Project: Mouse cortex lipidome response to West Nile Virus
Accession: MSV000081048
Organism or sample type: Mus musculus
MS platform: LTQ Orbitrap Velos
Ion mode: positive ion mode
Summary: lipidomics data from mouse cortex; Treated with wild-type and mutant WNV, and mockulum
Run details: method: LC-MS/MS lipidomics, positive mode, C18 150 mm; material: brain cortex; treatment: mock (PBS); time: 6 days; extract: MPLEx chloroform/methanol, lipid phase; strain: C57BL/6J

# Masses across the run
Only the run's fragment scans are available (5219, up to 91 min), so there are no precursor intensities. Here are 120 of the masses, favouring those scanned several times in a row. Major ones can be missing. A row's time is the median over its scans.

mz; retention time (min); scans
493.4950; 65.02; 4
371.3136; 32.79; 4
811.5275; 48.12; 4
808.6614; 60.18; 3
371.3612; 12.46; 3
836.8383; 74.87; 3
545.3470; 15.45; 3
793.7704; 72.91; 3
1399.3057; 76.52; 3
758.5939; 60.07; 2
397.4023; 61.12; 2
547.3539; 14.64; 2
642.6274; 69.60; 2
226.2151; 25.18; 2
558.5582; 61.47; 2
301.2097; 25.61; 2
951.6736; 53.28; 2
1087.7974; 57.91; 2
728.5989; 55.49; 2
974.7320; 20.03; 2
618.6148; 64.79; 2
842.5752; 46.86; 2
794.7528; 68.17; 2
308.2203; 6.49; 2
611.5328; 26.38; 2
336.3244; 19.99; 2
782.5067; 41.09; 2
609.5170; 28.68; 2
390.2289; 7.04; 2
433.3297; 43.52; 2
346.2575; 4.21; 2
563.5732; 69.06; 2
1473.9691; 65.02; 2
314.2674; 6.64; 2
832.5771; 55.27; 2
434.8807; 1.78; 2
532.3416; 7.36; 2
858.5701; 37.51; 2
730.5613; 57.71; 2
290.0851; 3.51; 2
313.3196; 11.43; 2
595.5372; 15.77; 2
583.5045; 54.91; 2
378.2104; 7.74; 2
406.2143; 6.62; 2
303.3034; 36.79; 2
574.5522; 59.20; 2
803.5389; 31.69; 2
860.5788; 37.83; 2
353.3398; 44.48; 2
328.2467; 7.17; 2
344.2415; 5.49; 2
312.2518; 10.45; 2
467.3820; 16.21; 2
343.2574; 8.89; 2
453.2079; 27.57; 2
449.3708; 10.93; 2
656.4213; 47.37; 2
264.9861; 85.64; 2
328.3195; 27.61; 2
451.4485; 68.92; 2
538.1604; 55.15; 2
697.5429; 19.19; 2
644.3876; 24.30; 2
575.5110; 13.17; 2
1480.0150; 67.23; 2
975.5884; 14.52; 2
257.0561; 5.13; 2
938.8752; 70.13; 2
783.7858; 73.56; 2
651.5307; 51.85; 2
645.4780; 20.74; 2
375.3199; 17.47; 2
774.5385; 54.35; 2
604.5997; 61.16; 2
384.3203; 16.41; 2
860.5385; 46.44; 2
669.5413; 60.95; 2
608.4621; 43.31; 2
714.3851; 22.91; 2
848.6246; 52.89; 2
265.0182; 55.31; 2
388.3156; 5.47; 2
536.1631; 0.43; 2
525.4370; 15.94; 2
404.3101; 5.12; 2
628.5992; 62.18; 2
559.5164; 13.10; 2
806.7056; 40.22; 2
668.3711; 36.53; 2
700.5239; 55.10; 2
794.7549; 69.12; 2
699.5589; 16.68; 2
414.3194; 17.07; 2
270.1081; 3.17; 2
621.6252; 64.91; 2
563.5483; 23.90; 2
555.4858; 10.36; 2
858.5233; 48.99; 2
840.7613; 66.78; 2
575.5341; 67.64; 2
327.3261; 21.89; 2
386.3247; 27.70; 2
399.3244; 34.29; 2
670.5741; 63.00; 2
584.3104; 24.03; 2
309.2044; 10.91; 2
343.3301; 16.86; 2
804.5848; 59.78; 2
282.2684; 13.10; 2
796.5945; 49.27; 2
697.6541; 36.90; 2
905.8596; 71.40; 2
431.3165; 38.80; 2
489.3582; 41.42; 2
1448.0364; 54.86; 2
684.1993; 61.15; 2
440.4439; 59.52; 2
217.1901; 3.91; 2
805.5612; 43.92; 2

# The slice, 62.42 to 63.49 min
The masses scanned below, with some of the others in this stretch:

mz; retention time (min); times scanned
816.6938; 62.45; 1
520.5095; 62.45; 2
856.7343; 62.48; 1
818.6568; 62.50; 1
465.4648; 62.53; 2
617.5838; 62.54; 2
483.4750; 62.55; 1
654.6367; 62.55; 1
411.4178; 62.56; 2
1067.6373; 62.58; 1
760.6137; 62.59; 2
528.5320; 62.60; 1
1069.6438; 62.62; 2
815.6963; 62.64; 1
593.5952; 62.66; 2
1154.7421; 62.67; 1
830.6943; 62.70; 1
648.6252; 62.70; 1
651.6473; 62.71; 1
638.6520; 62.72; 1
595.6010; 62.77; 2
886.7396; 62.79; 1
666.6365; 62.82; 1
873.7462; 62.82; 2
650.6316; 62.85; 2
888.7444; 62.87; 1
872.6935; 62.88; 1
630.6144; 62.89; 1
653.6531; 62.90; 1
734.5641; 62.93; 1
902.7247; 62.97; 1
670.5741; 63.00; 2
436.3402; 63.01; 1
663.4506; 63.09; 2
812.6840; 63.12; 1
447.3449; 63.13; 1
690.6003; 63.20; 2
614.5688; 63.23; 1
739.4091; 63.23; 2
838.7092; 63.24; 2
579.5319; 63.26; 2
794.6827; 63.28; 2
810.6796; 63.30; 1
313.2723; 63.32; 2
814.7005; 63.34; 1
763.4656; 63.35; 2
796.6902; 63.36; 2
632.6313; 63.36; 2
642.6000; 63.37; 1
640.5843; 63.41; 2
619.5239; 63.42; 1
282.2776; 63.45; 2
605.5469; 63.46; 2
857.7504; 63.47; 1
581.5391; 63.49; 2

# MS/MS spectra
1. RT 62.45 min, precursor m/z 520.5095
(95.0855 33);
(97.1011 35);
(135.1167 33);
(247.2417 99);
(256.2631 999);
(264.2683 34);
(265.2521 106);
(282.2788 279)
Tentatively N-hexadecanoyloctadec-9-enamide, CCCCCCCCC=CCCCCCCCC(=O)NC(=O)CCCCCCCCCCCCCCC or a related isomer (C34H65NO2, [M+H]+). Confidence 0.61. Class: Fatty Acyls.
Assigned peaks: m/z 247.2417 C18H31+; m/z 256.2631 C16H34NO+; m/z 265.2521 C18H33O+; m/z 282.2788 C18H36NO+

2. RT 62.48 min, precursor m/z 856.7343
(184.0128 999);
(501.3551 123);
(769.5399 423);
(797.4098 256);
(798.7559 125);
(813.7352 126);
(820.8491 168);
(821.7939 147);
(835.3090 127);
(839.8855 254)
Ion formula probably C54H98NO6+.

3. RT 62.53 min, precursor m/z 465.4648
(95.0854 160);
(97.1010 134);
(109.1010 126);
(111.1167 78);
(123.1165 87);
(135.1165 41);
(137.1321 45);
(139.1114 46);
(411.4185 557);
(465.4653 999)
Ion formula probably C31H61O2+. This ion alone may not settle the call. Confidence 0.51.
Assigned peaks: m/z 95.0854 C7H11+; m/z 97.1010 C7H13+; m/z 109.1010 C8H13+; m/z 111.1167 C8H15+; m/z 123.1165 C9H15+; m/z 135.1165 C10H15+; m/z 137.1321 C10H17+; m/z 139.1114 C9H15O+; m/z 411.4185 C27H55O2+; m/z 465.4653 precursor

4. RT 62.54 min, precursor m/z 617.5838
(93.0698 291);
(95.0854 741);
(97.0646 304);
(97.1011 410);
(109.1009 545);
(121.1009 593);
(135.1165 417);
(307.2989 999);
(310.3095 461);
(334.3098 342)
Formula candidates: C41H77O3+ 0.90. If right, neutral C41H76O3, [M+H]+. Assuming C41H77O3+: assigned product ions: 307.2989 C21H39O+, 135.1165 C10H15+, 121.1009 C9H13+, 109.1009 C8H13+, 97.1011 C7H13+, 97.0646 C6H9O+, 95.0854 C7H11+, 93.0698 C7H9+. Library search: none.

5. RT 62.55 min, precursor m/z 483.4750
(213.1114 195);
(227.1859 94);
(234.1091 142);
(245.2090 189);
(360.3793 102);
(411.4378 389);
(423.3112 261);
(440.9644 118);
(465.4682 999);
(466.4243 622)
Composition C31H63O3+; not identified further. A better scan would help confirm this.

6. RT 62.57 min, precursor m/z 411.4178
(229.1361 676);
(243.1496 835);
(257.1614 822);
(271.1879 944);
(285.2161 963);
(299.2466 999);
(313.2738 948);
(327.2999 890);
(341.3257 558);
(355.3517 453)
Ion formula probably C27H55O2+. A better scan would help confirm this. Some main peaks are unassigned, so the spectrum may be mixed.

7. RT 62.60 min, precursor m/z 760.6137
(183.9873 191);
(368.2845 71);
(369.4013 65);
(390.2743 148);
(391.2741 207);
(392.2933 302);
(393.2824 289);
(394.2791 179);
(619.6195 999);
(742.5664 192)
Ion formula probably C43H87NO7P+. A better scan would help confirm this.

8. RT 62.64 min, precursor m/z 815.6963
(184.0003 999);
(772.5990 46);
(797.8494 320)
A weak lead: SM 42:1;O2, C47H95N2O6P, [M+H]+. Confidence 0.65.
Assigned peaks: m/z 184.0003 C3H7NO6P+

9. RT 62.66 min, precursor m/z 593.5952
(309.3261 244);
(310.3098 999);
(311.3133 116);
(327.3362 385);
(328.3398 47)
Likely CCCCCCCCCCCCCCCCCC(=O)NCCNC(=O)CCCCCCCCCCCCCCCCC or a close isomer (C38H76N2O2, [M+H]+). Confidence 0.75. Class: Fatty Acyls.
Assigned peaks: m/z 309.3261 C20H41N2+; m/z 310.3098 C20H40NO+; m/z 327.3362 C20H43N2O+

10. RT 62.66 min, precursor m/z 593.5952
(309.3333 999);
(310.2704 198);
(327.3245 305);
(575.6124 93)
Composition C38H77N2O2+; not identified further. A better scan would help confirm this. Some main peaks are unassigned, so the spectrum may be mixed.

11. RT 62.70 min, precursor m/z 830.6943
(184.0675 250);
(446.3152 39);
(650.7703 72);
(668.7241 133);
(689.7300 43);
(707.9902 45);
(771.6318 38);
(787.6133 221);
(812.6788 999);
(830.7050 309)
Ion formula probably C48H97NO7P+.

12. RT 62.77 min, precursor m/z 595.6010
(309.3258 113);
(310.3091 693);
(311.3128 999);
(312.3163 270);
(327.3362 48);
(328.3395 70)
Ion formula probably C38H77N2O2+. The selected precursor is its M+2 isotope peak.

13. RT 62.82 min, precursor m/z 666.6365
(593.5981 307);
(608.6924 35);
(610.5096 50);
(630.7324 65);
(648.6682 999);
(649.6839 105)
Ion formula probably C42H84NO4+. Some main peaks are unassigned, so the spectrum may be mixed.

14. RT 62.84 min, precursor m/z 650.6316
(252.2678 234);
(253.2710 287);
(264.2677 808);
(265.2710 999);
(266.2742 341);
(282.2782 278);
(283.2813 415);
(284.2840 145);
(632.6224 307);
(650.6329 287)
Ion formula probably C42H82NO3+. The selected precursor is its M+2 isotope peak.

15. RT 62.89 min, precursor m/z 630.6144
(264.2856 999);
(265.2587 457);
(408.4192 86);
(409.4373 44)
Ion formula probably C42H80NO2+. A better scan would help confirm this. Some main peaks are unassigned, so the spectrum may be mixed.

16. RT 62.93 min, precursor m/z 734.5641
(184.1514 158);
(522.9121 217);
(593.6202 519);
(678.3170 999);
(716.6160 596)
Ion formula probably C40H81NO8P+. A better scan would help confirm this.

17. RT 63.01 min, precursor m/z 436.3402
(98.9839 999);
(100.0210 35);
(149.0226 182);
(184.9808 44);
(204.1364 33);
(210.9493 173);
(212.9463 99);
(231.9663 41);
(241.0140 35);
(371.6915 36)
Ion formula probably C26H46NO4+. Some main peaks are unassigned, so the spectrum may be mixed.

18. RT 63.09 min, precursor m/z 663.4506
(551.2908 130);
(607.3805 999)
Ion formula probably C42H64O4P+. Some main peaks are unassigned, so the spectrum may be mixed.

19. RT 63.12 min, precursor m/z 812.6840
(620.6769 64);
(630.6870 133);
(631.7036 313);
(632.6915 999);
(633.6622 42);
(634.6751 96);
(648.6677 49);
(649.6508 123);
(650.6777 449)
Ion formula probably C48H92NO8+. The selected precursor is its M+2 isotope peak.

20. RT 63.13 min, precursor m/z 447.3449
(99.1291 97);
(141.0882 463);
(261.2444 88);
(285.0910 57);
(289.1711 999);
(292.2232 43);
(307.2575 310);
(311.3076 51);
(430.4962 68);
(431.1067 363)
Ion formula probably C28H47O4+. A better scan would help confirm this. Some main peaks are unassigned, so the spectrum may be mixed.

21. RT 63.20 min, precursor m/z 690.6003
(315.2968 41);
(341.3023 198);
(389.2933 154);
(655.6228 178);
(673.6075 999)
Ion formula probably C43H80NO5+. A better scan would help confirm this. Some main peaks are unassigned, so the spectrum may be mixed.

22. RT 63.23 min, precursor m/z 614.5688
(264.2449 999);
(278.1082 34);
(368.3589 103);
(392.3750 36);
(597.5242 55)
Ion formula probably C37H76NO5+.

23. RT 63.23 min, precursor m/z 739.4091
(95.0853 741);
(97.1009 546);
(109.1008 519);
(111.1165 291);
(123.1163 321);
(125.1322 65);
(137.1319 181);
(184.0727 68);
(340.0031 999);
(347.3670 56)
By mass alone: 137.1319 C10H17+, 125.1322 C9H17+, 123.1163 C9H15+, 111.1165 C8H15+, 109.1008 C8H13+, 97.1009 C7H13+, 95.0853 C7H11+. No confident formula. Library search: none.

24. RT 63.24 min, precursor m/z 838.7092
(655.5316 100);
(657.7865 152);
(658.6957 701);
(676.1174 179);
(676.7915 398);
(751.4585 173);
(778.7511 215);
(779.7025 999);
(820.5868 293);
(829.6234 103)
Composition C50H96NO8+; not identified further. A better scan would help confirm this.

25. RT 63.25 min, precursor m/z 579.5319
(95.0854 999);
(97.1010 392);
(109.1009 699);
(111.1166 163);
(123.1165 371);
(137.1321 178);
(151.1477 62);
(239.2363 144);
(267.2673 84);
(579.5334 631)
Ion formula probably C37H71O4+.
Assigned peaks: m/z 95.0854 C7H11+; m/z 97.1010 C7H13+; m/z 109.1009 C8H13+; m/z 111.1166 C8H15+; m/z 123.1165 C9H15+; m/z 137.1321 C10H17+; m/z 151.1477 C11H19+; m/z 239.2363 C16H31O+; m/z 267.2673 C18H35O+; m/z 579.5334 precursor

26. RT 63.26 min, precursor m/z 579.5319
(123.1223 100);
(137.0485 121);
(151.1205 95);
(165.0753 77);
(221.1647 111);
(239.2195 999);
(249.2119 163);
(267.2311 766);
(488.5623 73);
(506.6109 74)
Composition C37H71O4+; not identified further. A better scan would help confirm this.

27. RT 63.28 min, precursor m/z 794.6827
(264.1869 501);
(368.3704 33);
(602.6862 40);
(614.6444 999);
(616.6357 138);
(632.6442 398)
Ion formula probably C48H92NO7+. Confidence 0.59.
Assigned peaks: m/z 264.1869 C20H24+•; m/z 616.6357 C42H82NO+

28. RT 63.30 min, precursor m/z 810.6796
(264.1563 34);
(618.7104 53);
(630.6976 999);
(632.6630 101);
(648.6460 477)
Ion formula probably C48H92NO8+. A better scan would help confirm this.

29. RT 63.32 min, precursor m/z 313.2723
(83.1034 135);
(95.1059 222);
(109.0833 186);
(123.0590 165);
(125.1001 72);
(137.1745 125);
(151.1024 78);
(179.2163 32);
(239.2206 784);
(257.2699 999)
Composition C19H37O3+; not identified further. A better scan would help confirm this. Some main peaks are unassigned, so the spectrum may be mixed.

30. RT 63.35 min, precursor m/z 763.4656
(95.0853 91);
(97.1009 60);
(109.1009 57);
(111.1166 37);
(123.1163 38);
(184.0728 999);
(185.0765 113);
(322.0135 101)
By mass alone: 109.1009 C8H13+, 97.1009 C7H13+, 95.0853 C7H11+. No confident formula. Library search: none.

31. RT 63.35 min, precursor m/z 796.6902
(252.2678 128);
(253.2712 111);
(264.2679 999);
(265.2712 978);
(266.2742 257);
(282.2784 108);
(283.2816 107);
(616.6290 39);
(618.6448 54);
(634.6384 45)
Ion formula probably C48H92NO7+. The selected precursor is its M+2 isotope peak.

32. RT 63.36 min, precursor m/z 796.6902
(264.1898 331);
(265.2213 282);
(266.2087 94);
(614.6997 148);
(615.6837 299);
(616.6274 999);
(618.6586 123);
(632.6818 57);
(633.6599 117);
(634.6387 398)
Ion formula probably C48H92NO7+. The selected precursor is its M+2 isotope peak.

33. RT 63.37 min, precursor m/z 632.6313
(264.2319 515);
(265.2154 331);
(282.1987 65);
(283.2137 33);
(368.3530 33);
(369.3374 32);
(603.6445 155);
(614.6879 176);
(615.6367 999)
Ion formula probably C42H82NO2+. A better scan would help confirm this.

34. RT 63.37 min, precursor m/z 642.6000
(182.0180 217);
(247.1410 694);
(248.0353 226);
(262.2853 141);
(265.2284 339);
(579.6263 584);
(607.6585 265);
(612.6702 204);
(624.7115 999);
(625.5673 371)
Ion formula probably C39H80NO5+.

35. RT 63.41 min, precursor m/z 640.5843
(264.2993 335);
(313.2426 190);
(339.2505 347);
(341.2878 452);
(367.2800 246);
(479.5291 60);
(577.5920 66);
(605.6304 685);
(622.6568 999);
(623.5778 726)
Ion formula probably C39H78NO5+. A better scan would help confirm this. Some main peaks are unassigned, so the spectrum may be mixed.

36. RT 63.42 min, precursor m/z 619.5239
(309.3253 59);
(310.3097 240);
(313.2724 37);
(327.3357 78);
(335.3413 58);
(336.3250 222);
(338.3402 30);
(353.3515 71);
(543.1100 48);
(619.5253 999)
Ion formula probably C37H72NaO5+. This ion alone may not settle the call.

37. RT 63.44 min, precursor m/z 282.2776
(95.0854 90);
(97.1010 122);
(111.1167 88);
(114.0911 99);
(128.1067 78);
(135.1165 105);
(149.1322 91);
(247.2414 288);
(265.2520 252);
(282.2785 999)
A weak lead: FA 18:1 amide, C18H35NO, [M+H]+. Confidence 0.53.
Assigned peaks: m/z 95.0854 C7H11+; m/z 97.1010 C7H13+; m/z 111.1167 C8H15+; m/z 114.0911 C6H12NO+; m/z 128.1067 C7H14NO+; m/z 135.1165 C10H15+; m/z 149.1322 C11H17+; m/z 247.2414 C18H31+; m/z 265.2520 C18H33O+; m/z 282.2785 precursor

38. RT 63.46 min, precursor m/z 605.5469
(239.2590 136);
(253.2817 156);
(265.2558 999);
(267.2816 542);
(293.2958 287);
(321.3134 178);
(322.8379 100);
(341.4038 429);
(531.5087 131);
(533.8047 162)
Ion formula probably C39H73O4+.

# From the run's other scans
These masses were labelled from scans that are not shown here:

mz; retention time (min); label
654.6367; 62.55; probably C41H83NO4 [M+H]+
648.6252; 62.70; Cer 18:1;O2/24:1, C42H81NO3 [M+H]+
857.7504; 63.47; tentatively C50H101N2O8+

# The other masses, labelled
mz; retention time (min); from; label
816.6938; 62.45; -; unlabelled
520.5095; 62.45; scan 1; tentatively N-hexadecanoyloctadec-9-enamide or an isomer, C34H65NO2 [M+H]+, usually a lab contaminant
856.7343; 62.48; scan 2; tentatively C54H98NO6+
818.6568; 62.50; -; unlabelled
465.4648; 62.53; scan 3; tentatively C31H61O2+
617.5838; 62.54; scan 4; unlabelled
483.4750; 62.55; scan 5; probably C31H63O3+
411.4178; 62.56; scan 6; tentatively C27H55O2+ (the spectrum may be mixed)
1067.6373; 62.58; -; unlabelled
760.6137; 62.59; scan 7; tentatively C43H87NO7P+
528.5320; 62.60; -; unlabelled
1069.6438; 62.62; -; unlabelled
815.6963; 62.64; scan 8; tentatively SM 42:1;O2, C47H95N2O6P [M+H]+
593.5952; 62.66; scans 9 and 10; likely CCCCCCCCCCCCCCCCCC(=O)NCCNC(=O)CCCCCCCCCCCCCCCCC or an isomer, C38H76N2O2 [M+H]+, usually a lab contaminant
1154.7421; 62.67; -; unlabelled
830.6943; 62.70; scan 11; tentatively C48H97NO7P+
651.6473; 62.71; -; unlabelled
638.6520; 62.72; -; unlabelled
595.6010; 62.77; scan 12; perhaps an isotope peak of C38H77N2O2+
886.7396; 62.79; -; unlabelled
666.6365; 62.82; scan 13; tentatively C42H84NO4+ (the spectrum may be mixed)
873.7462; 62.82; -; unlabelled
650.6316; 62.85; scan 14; perhaps an isotope peak of C42H82NO3+
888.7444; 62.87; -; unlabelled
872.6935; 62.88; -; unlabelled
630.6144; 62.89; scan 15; tentatively C42H80NO2+ (the spectrum may be mixed)
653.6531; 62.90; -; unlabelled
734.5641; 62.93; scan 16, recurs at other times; tentatively C40H81NO8P+ (perhaps background, or a peak's tail)
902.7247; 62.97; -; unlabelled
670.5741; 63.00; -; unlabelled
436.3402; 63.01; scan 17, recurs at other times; tentatively C26H46NO4+ (the spectrum may be mixed) (perhaps background, or a peak's tail)
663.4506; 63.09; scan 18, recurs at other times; tentatively C42H64O4P+ (the spectrum may be mixed) (perhaps background, or a peak's tail)
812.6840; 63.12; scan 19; perhaps an isotope peak of C48H92NO8+
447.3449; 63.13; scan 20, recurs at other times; tentatively C28H47O4+ (the spectrum may be mixed) (perhaps background, or a peak's tail)
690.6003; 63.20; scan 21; tentatively C43H80NO5+ (the spectrum may be mixed)
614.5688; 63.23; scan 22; tentatively C37H76NO5+
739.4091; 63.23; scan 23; unlabelled
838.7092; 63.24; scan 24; probably C50H96NO8+
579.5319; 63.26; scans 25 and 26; tentatively C37H71O4+
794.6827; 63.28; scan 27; tentatively C48H92NO7+
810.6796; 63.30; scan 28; tentatively C48H92NO8+
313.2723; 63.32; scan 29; probably C19H37O3+ (the spectrum may be mixed)
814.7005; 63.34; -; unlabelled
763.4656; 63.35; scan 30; unlabelled
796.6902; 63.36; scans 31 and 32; perhaps an isotope peak of C48H92NO7+
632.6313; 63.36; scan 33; tentatively C42H82NO2+
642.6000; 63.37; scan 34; tentatively C39H80NO5+
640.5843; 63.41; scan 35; tentatively C39H78NO5+ (the spectrum may be mixed)
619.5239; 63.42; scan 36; tentatively C37H72NaO5+
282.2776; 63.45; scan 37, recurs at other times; tentatively FA 18:1 amide, C18H35NO [M+H]+, usually a lab contaminant (perhaps background, or a peak's tail)
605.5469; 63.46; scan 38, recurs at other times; tentatively C39H73O4+ (perhaps background, or a peak's tail)
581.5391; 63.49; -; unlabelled